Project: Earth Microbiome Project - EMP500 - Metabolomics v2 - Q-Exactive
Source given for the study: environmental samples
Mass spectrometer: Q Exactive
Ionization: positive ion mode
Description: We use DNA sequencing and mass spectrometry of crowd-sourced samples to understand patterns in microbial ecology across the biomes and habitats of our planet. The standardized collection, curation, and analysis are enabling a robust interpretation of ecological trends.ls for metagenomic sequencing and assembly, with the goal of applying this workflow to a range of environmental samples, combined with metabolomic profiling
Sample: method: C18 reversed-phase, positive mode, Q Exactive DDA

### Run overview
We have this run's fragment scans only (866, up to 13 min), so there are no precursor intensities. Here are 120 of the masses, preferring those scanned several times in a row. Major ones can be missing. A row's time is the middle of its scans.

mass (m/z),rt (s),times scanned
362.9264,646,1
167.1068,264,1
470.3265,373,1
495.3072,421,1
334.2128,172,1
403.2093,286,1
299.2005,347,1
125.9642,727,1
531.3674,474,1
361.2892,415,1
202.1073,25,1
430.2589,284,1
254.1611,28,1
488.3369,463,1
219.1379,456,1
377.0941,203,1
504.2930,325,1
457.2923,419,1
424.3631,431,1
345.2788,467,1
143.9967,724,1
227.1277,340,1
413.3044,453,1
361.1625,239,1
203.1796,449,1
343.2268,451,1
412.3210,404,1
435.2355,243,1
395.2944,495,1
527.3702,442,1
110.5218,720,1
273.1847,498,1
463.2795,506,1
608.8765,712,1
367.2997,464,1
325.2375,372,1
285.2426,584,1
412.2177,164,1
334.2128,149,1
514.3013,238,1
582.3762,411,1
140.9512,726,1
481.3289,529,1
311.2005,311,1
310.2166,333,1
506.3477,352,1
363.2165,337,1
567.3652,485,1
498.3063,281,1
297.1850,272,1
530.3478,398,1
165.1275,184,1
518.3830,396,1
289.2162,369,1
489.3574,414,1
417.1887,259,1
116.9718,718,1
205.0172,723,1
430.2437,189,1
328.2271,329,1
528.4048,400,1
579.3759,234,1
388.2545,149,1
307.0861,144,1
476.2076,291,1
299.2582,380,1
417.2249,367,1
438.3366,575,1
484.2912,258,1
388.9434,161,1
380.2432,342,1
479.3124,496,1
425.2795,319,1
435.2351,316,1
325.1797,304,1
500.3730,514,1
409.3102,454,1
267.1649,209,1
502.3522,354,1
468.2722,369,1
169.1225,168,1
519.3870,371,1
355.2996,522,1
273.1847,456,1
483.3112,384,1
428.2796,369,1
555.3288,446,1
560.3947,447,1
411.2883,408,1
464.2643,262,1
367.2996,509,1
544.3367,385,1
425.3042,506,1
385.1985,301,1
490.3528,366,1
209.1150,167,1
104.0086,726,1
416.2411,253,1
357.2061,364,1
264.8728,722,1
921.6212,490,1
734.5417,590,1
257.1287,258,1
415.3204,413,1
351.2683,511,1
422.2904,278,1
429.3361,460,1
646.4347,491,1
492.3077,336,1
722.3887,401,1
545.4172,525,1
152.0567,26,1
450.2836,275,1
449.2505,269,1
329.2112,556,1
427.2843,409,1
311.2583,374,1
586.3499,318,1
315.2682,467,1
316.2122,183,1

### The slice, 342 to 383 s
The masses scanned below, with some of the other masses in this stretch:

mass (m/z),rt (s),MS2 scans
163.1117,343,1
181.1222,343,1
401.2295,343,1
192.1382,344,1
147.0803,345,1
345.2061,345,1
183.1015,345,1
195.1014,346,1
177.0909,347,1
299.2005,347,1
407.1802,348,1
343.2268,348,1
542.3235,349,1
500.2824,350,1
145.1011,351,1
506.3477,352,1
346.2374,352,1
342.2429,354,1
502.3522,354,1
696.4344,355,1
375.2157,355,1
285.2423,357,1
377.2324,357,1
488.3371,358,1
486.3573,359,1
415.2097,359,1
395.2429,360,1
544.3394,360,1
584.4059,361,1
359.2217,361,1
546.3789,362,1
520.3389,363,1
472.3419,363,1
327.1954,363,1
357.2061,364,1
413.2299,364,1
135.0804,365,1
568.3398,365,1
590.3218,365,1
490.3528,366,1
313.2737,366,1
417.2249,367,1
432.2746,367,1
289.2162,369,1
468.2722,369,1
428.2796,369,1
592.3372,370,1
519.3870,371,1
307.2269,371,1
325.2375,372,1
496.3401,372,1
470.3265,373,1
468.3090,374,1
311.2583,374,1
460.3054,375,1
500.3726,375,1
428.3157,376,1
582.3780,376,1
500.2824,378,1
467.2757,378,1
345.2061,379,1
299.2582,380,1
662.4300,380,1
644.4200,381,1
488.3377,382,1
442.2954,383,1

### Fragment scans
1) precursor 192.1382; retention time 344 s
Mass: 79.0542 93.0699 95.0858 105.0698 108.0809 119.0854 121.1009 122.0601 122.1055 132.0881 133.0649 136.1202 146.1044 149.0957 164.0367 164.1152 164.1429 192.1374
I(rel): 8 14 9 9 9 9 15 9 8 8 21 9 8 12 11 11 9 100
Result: Composition C12H18NO+; not identified further. Estimated probability 0.94.
Fragment ions: 79.0542 C6H7+; 93.0699 C7H9+ loss of C5H9NO; 95.0858 C7H11+ loss of C5H7NO; 105.0698 C8H9+ loss of C4H9NO; 108.0809 C7H10N+ loss of C5H8O; 119.0854 C9H11+ loss of C3H7NO; 122.0601 C7H8NO+ loss of C5H10; 133.0649 C9H9O+ loss of C3H9N; 149.0957 C10H13O+ loss of C2H5N; 164.1429 C11H18N+ loss of CO; 192.1374 C12H18NO+ precursor

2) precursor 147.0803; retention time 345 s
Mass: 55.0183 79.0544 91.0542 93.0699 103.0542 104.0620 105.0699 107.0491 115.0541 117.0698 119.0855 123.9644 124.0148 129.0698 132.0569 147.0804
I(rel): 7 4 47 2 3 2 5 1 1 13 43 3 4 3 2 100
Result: Composition C10H11O+; not identified further. Estimated probability 1.00. Likely class: Benzene and substituted derivatives.
Fragment ions: 55.0183 C3H3O+ loss of C7H8; 79.0544 C6H7+ loss of C4H4O; 91.0542 C7H7+ loss of C3H4O; 93.0699 C7H9+ loss of C3H2O; 103.0542 C8H7+ loss of C2H4O; 105.0699 C8H9+ loss of C2H2O; 117.0698 C9H9+ loss of CH2O; 119.0855 C9H11+ loss of CO; 129.0698 C10H9+ loss of H2O; 147.0804 C10H11O+ precursor

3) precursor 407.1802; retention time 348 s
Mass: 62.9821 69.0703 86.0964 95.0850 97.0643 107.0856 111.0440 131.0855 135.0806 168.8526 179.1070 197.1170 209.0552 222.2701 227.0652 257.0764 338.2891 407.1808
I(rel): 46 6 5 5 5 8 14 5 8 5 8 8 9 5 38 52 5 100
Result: Fragments with one fitting formula: 135.0806 C9H11O+, 131.0855 C10H11+, 111.0440 C6H7O2+, 107.0856 C8H11+, 95.0850 C7H11+, 86.0964 C5H12N+, 69.0703 C5H9+.

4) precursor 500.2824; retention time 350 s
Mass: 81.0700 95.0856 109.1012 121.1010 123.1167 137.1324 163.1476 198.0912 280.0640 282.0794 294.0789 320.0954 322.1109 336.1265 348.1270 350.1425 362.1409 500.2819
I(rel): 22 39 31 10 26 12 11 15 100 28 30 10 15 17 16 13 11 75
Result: Tentative formulas, best first: C29H42NO4S+ 0.75; C23H43NNaO9+ 0.08. If right, neutral C29H41NO4S, [M+H]+. Assuming C29H42NO4S+: assigned ions: 362.1409 C19H24NO4S+, 350.1425 C18H24NO4S+, 348.1270 C18H22NO4S+, 336.1265 C17H22NO4S+, 322.1109 C16H20NO4S+, 320.0954 C16H18NO4S+, 294.0789 C14H16NO4S+, 282.0794 C13H16NO4S+, 280.0640 C13H14NO4S+, 198.0912 C13H12NO+, 163.1476 C12H19+, 137.1324 C10H17+, 123.1167 C9H15+, 109.1012 C8H13+, 95.0856 C7H11+, 81.0700 C6H9+.

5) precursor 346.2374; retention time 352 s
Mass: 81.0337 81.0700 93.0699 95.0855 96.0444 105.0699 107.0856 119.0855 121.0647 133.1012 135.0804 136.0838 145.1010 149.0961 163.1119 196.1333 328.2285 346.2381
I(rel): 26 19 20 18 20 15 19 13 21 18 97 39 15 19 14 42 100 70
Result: Likely formula C21H31NO3 ([M+H]+, ion C21H32NO3+). Estimated probability 0.85.
Fragment ions: 81.0337 C5H5O+; 81.0700 C6H9+; 93.0699 C7H9+; 95.0855 C7H11+; 96.0444 C5H6NO+; 105.0699 C8H9+; 107.0856 C8H11+; 119.0855 C9H11+; 121.0647 C8H9O+; 135.0804 C9H11O+; 145.1010 C11H13+; 149.0961 C10H13O+; 163.1119 C11H15O+; 196.1333 C11H18NO2+; 346.2381 C21H32NO3+ precursor

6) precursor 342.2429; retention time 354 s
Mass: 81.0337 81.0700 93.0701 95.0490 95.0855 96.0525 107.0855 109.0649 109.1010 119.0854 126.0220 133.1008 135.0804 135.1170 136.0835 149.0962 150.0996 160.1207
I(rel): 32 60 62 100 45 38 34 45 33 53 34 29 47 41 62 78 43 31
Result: Best ion formula, uncertain: C22H32NO2+. Estimated probability 0.59.
Fragment ions: 81.0337 C5H5O+; 81.0700 C6H9+; 93.0701 C7H9+; 95.0490 C6H7O+; 95.0855 C7H11+; 107.0855 C8H11+; 109.0649 C7H9O+; 109.1010 C8H13+; 119.0854 C9H11+; 135.0804 C9H11O+; 135.1170 C10H15+; 149.0962 C10H13O+

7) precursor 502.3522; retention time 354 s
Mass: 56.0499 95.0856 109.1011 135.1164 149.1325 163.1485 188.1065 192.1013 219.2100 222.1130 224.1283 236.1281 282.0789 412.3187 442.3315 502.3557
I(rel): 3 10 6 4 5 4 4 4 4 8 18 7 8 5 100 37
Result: Likely formula C30H47NO5 ([M+H]+, ion C30H48NO5+). Estimated probability 0.74.
Fragment ions: 95.0856 C7H11+; 109.1011 C8H13+; 149.1325 C11H17+; 163.1485 C12H19+; 192.1013 C11H14NO2+; 222.1130 C12H16NO3+; 224.1283 C12H18NO3+; 236.1281 C13H18NO3+; 442.3315 C28H44NO3+ loss of C2H4O2; 502.3557 C30H48NO5+ precursor

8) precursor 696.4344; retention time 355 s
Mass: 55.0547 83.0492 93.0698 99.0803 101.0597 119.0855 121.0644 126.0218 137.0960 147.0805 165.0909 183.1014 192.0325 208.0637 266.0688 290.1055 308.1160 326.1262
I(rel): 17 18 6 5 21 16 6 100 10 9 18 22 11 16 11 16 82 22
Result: Fragments with one fitting formula: 137.0960 C9H13O+, 121.0644 C8H9O+, 119.0855 C9H11+, 101.0597 C5H9O2+, 93.0698 C7H9+, 83.0492 C5H7O+, 55.0547 C4H7+.

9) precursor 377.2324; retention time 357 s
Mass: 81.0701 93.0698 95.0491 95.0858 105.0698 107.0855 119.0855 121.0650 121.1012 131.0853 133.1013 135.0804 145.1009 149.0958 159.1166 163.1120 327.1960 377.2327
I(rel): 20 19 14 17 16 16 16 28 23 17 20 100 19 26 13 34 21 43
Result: Composition C22H33O5+; not identified further. Estimated probability 1.00.
Fragment ions: 81.0701 C6H9+; 93.0698 C7H9+; 95.0491 C6H7O+; 95.0858 C7H11+; 105.0698 C8H9+; 107.0855 C8H11+; 119.0855 C9H11+; 121.0650 C8H9O+; 131.0853 C10H11+; 135.0804 C9H11O+; 145.1009 C11H13+; 149.0958 C10H13O+; 159.1166 C12H15+; 163.1120 C11H15O+; 327.1960 C21H27O3+; 377.2327 C22H33O5+ precursor

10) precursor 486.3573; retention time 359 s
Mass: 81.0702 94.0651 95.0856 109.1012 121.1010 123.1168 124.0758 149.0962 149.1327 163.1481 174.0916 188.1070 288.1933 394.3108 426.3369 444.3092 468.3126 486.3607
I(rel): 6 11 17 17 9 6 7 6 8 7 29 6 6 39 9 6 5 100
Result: Mass differences fit C3H6 to 444.3092, C2H4O2 to 426.3369. Tentative formulas, best first: C30H48NO4+ 0.84. Assuming C30H48NO4+: assigned product ions: 444.3092 C27H42NO4+, 426.3369 C28H44NO2+, 394.3108 C27H40NO+, 188.1070 C12H14NO+, 174.0916 C11H12NO+, 163.1481 C12H19+, 149.1327 C11H17+, 149.0962 C10H13O+, 124.0758 C7H10NO+, 123.1168 C9H15+, 109.1012 C8H13+, 95.0856 C7H11+, 94.0651 C6H8N+, 81.0702 C6H9+.

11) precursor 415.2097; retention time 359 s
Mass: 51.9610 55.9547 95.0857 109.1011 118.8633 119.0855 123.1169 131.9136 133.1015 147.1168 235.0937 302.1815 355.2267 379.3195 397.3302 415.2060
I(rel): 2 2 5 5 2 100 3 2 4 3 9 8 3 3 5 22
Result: Best ion formula, uncertain: C22H32NaO6+. Estimated probability 0.79.
Fragment ions: 95.0857 C7H11+; 109.1011 C8H13+; 119.0855 C9H11+; 235.0937 C11H16NaO4+; 415.2060 C22H32NaO6+ precursor

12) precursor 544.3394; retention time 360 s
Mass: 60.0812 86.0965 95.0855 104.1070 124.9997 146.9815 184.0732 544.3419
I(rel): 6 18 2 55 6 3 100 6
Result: A weak lead: LPC 20:4, C28H50NO7P, [M+H]+. Estimated probability 0.62.
Fragment ions: 60.0812 C3H10N+; 86.0965 C5H12N+; 104.1070 C5H14NO+; 124.9997 C2H6O4P+; 184.0732 C5H15NO4P+; 544.3419 C28H51NO7P+ precursor

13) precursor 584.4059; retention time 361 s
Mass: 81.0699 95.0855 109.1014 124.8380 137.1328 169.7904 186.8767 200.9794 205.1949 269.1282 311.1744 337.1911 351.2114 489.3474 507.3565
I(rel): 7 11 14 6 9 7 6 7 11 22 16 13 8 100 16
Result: Fragments with one fitting formula: 137.1328 C10H17+, 109.1014 C8H13+, 95.0855 C7H11+, 81.0699 C6H9+. Tentative formulas, best first: C34H54N3O5+ 0.46; C30H60NNaO6P+ 0.17.

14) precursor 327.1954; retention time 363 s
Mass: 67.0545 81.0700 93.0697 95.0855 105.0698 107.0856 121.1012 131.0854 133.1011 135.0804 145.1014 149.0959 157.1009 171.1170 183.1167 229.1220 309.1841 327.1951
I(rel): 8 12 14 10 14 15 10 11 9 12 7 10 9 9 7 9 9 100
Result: Composition C21H27O3+; not identified further. Estimated probability 1.00.
Fragment ions: 67.0545 C5H7+; 81.0700 C6H9+; 93.0697 C7H9+; 95.0855 C7H11+; 105.0698 C8H9+; 107.0856 C8H11+; 131.0854 C10H11+; 135.0804 C9H11O+; 145.1014 C11H13+; 149.0959 C10H13O+; 157.1009 C12H13+; 171.1170 C13H15+; 183.1167 C14H15+; 229.1220 C15H17O2+ loss of C6H10O; 309.1841 C21H25O2+ loss of H2O; 327.1951 C21H27O3+ precursor

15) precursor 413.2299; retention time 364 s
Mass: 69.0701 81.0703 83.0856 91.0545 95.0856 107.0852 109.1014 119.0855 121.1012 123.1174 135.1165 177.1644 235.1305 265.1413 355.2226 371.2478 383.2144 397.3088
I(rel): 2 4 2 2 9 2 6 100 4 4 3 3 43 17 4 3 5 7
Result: Best ion formula, uncertain: C23H34NaO5+. Estimated probability 0.80.
Fragment ions: 95.0856 C7H11+; 109.1014 C8H13+; 119.0855 C9H11+; 123.1174 C9H15+; 235.1305 C12H20NaO3+; 265.1413 C13H22NaO4+

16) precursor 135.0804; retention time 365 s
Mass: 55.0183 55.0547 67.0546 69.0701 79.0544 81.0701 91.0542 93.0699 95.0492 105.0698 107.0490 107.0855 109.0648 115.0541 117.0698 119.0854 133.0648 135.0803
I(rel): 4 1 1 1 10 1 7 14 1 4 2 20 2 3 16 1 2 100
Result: Composition C9H11O+; not identified further. Estimated probability 1.00.
Fragment ions: 55.0183 C3H3O+ loss of C6H8; 67.0546 C5H7+ loss of C4H4O; 79.0544 C6H7+ loss of C3H4O; 81.0701 C6H9+ loss of C3H2O; 91.0542 C7H7+ loss of C2H4O; 93.0699 C7H9+ loss of C2H2O; 95.0492 C6H7O+ loss of C3H4; 105.0698 C8H9+ loss of CH2O; 107.0490 C7H7O+ loss of C2H4; 107.0855 C8H11+ loss of CO; 109.0648 C7H9O+ loss of C2H2; 117.0698 C9H9+ loss of H2O; 135.0803 C9H11O+ precursor

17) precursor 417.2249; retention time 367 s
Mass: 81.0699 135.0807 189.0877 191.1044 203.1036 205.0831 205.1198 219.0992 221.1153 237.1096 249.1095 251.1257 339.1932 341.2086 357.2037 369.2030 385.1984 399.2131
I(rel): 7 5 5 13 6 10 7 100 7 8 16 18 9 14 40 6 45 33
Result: Best ion formula, uncertain: C22H34NaO6+. Estimated probability 0.86.
Fragment ions: 81.0699 C6H9+; 135.0807 C9H11O+; 189.0877 C10H14NaO2+; 191.1044 C10H16NaO2+; 203.1036 C11H16NaO2+; 205.0831 C10H14NaO3+; 205.1198 C11H18NaO2+; 219.0992 C11H16NaO3+; 221.1153 C11H18NaO3+; 237.1096 C11H18NaO4+; 249.1095 C12H18NaO4+; 251.1257 C12H20NaO4+; 339.1932 C20H28NaO3+ loss of C2H6O3; 341.2086 C20H30NaO3+ loss of C2H4O3; 357.2037 C20H30NaO4+ loss of C2H4O2; 369.2030 C21H30NaO4+ loss of CH4O2; 385.1984 C21H30NaO5+ loss of CH4O; 399.2131 C22H32NaO5+ loss of H2O

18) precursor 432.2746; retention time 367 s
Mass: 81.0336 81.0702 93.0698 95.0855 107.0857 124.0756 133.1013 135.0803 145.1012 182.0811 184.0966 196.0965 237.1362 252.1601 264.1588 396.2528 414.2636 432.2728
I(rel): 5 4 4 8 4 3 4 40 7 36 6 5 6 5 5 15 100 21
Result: Likely formula C25H37NO5 ([M+H]+, ion C25H38NO5+). Estimated probability 0.95.
Fragment ions: 81.0336 C5H5O+; 93.0698 C7H9+; 95.0855 C7H11+; 107.0857 C8H11+; 135.0803 C9H11O+; 145.1012 C11H13+; 182.0811 C9H12NO3+; 184.0966 C9H14NO3+; 196.0965 C10H14NO3+; 252.1601 C14H22NO3+; 264.1588 C15H22NO3+; 396.2528 C25H34NO3+ loss of 2 H2O; 414.2636 C25H36NO4+ loss of H2O; 432.2728 C25H38NO5+ precursor

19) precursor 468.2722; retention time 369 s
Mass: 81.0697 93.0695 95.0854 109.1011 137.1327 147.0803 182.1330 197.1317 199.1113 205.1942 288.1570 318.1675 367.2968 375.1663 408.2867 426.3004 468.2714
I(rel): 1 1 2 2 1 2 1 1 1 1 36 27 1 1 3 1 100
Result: Best ion formula, uncertain: C26H39NNaO5+. Another ion of the same compound would help confirm this. Estimated probability 0.62.
Fragment ions: 95.0854 C7H11+; 109.1011 C8H13+; 147.0803 C10H11O+; 205.1942 C15H25+; 288.1570 C15H23NNaO3+; 318.1675 C16H25NNaO4+; 468.2714 C26H39NNaO5+ precursor

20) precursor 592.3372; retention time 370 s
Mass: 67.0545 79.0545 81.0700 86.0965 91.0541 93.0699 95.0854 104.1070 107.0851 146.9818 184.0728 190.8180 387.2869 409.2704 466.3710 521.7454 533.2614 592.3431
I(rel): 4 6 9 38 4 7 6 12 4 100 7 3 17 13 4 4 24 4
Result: Probably LPC 22:5, C30H52NO7P, as [M+Na]+. Estimated probability 0.82.
Fragment ions: 67.0545 C5H7+; 79.0545 C6H7+; 81.0700 C6H9+; 86.0965 C5H12N+; 91.0541 C7H7+; 93.0699 C7H9+; 95.0854 C7H11+; 104.1070 C5H14NO+; 107.0851 C8H11+; 146.9818 C2H5NaO4P+; 387.2869 C23H40NaO3+; 592.3431 C30H52NNaO7P+ precursor

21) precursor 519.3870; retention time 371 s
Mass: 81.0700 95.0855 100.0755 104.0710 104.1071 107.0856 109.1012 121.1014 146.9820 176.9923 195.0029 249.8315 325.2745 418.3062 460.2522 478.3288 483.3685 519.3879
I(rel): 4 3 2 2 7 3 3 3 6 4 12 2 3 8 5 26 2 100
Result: Fragments with one fitting formula: 109.1012 C8H13+, 107.0856 C8H11+, 104.1071 C5H14NO+, 104.0710 C4H10NO2+, 100.0755 C5H10NO+, 95.0855 C7H11+, 81.0700 C6H9+.

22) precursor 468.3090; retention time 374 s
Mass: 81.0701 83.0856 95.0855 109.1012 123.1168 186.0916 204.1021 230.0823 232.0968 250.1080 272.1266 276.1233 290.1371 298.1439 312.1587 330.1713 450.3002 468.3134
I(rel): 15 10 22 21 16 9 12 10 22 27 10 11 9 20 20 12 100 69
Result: Fragments with one fitting formula: 123.1168 C9H15+, 109.1012 C8H13+, 95.0855 C7H11+, 83.0856 C6H11+, 81.0701 C6H9+.

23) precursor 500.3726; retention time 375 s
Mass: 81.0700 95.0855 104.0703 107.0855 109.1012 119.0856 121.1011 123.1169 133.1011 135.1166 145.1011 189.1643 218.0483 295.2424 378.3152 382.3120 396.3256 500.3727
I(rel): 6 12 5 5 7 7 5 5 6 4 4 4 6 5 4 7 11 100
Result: Tentative formulas, best first: C31H50NO4+ 0.80. Assuming C31H50NO4+: fragments: 396.3256 C27H42NO+, 382.3120 C26H40NO+, 378.3152 C27H40N+, 295.2424 C22H31+, 189.1643 C14H21+, 145.1011 C11H13+, 135.1166 C10H15+, 123.1169 C9H15+, 119.0856 C9H11+, 109.1012 C8H13+, 107.0855 C8H11+, 104.0703 C4H10NO2+, 95.0855 C7H11+, 81.0700 C6H9+.

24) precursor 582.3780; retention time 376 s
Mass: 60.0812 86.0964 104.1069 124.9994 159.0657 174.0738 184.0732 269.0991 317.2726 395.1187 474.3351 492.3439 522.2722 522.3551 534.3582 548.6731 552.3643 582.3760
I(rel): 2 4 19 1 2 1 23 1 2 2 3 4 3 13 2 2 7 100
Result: Best ion formula, uncertain: C28H57NO9P+. Estimated probability 0.86. Likely class: Glycerophospholipids.
Fragment ions: 60.0812 C3H10N+; 86.0964 C5H12N+; 104.1069 C5H14NO+; 124.9994 C2H6O4P+; 159.0657 C7H11O4+; 184.0732 C5H15NO4P+; 474.3351 C25H49NO5P+; 492.3439 C25H51NO6P+ loss of C3H6O3; 522.3551 C26H53NO7P+ loss of C2H4O2; 552.3643 C27H55NO8P+ loss of CH2O; 582.3760 C28H57NO9P+ precursor

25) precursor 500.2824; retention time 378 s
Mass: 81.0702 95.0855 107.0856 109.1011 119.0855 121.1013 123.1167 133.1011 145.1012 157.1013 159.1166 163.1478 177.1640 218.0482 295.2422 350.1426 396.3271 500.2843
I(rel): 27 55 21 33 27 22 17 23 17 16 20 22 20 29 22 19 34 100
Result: Tentative formulas, best first: C29H42NO4S+ 0.77. If right, neutral C29H41NO4S, [M+H]+. Assuming C29H42NO4S+: peaks explained: 396.3271 C27H42NO+, 350.1426 C18H24NO4S+, 295.2422 C22H31+, 218.0482 C8H12NO4S+, 177.1640 C13H21+, 163.1478 C12H19+, 159.1166 C12H15+, 157.1013 C12H13+, 145.1012 C11H13+, 123.1167 C9H15+, 119.0855 C9H11+, 109.1011 C8H13+, 107.0856 C8H11+, 95.0855 C7H11+, 81.0702 C6H9+.

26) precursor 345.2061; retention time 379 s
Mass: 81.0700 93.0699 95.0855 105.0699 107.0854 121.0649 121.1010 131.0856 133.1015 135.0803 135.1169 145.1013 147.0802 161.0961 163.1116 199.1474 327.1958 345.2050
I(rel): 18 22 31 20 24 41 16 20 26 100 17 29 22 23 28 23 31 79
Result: Composition C21H29O4+; not identified further. Estimated probability 1.00.
Fragment ions: 81.0700 C6H9+; 93.0699 C7H9+; 95.0855 C7H11+; 105.0699 C8H9+; 107.0854 C8H11+; 121.0649 C8H9O+; 131.0856 C10H11+; 135.0803 C9H11O+; 135.1169 C10H15+; 145.1013 C11H13+; 147.0802 C10H11O+; 161.0961 C11H13O+; 163.1116 C11H15O+; 199.1474 C15H19+; 327.1958 C21H27O3+ loss of H2O; 345.2050 C21H29O4+ precursor

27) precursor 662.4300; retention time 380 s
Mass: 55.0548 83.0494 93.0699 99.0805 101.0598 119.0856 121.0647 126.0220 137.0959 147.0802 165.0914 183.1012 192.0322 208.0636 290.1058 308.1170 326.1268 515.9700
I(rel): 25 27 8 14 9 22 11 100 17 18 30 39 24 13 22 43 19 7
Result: Likely formula C34H63NO9S ([M+H]+, ion C34H64NO9S+). Estimated probability 0.71.
Fragment ions: 55.0548 C4H7+; 83.0494 C5H7O+; 93.0699 C7H9+; 99.0805 C6H11O+; 101.0598 C5H9O2+; 119.0856 C9H11+; 121.0647 C8H9O+; 126.0220 C2H8NO3S+; 137.0959 C9H13O+; 147.0802 C10H11O+; 165.0914 C10H13O2+; 183.1012 C10H15O3+; 192.0322 C6H10NO4S+; 208.0636 C7H14NO4S+; 290.1058 C12H20NO5S+; 308.1170 C12H22NO6S+; 326.1268 C12H24NO7S+

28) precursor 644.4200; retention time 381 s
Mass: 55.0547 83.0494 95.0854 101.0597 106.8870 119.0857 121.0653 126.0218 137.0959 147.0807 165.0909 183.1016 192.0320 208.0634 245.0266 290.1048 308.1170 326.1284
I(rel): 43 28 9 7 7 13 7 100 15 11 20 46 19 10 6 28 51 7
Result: Comes out with scan 27, and together they fit one molecule, C34H63NO9S, as [M+H]+ there and [M+H-H2O]+ here. So this ion is probably C34H62NO8S+.
Fragment ions: 55.0547 C4H7+; 83.0494 C5H7O+; 95.0854 C7H11+; 101.0597 C5H9O2+; 119.0857 C9H11+; 121.0653 C8H9O+; 126.0218 C2H8NO3S+; 137.0959 C9H13O+; 147.0807 C10H11O+; 165.0909 C10H13O2+; 183.1016 C10H15O3+; 192.0320 C6H10NO4S+; 208.0634 C7H14NO4S+; 245.0266 C13H9O3S+; 290.1048 C12H20NO5S+; 308.1170 C12H22NO6S+

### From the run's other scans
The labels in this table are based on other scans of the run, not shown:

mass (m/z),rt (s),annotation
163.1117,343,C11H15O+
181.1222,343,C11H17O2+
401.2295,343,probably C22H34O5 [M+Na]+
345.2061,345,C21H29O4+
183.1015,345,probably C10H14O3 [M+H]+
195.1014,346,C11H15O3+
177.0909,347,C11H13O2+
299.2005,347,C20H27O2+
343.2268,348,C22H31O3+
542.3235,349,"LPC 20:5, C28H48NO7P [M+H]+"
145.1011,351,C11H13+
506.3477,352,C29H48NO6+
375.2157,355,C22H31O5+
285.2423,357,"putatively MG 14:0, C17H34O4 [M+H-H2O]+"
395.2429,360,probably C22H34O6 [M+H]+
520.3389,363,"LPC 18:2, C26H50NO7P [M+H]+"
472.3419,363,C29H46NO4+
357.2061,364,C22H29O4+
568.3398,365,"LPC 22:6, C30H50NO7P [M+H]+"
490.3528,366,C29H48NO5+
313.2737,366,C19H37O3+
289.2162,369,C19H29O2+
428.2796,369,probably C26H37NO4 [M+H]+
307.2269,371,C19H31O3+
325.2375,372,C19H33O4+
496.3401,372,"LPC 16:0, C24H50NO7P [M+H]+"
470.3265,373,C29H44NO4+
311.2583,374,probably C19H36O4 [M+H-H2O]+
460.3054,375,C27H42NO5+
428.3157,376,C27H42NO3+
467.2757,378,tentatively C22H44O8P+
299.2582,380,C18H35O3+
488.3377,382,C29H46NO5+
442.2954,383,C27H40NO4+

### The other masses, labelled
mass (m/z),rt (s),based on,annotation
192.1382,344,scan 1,C12H18NO+
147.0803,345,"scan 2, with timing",probably [M+H-2H2O]+ of the molecule that gives 183.1015 (C10H14O3)
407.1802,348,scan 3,no label
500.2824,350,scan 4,no label
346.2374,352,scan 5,probably C21H31NO3 [M+H]+
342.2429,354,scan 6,tentatively C22H32NO2+
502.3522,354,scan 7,probably C30H47NO5 [M+H]+
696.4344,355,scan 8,no label
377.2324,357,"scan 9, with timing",probably [M+H-H2O]+ of the molecule that gives 395.2429 (C22H34O6)
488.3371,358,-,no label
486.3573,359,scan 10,no label
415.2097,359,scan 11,tentatively C22H32NaO6+
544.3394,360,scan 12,"tentatively LPC 20:4, C28H50NO7P [M+H]+"
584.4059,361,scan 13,no label
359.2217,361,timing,probably [M+H-2H2O]+ of the molecule that gives 395.2429 (C22H34O6)
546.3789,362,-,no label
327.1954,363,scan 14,C21H27O3+
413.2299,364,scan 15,tentatively C23H34NaO5+
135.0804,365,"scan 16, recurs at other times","C9H11O+ (perhaps background, or a peak's tail)"
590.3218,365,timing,probably [M+Na]+ of the molecule that gives 568.3398 (LPC 22:6)
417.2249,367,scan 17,tentatively C22H34NaO6+
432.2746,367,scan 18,probably C25H37NO5 [M+H]+
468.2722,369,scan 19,tentatively C26H39NNaO5+
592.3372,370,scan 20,"likely LPC 22:5, C30H52NO7P [M+Na]+"
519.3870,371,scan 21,no label
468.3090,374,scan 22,no label
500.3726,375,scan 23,no label
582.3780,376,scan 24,tentatively C28H57NO9P+
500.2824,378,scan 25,no label
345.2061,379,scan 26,C21H29O4+
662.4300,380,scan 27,probably C34H63NO9S [M+H]+
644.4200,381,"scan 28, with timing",probably [M+H-H2O]+ of the molecule that gives 662.4300 (C34H63NO9S)

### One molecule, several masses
- At 345 s, 2 masses probably come from one molecule, C10H14O3: 183.1015 [M+H]+ and 147.0803 [M+H-2H2O]+.
- At 360 s, 3 masses probably come from one molecule, C22H34O6: 395.2429 [M+H]+, 377.2324 [M+H-H2O]+ and 359.2217 [M+H-2H2O]+.
- At 365 s, 2 masses probably come from one molecule, LPC 22:6 (C30H50NO7P): 568.3398 [M+H]+ and 590.3218 [M+Na]+.
- At 380 s, 2 masses probably come from one molecule, C34H63NO9S: 662.4300 [M+H]+ and 644.4200 [M+H-H2O]+.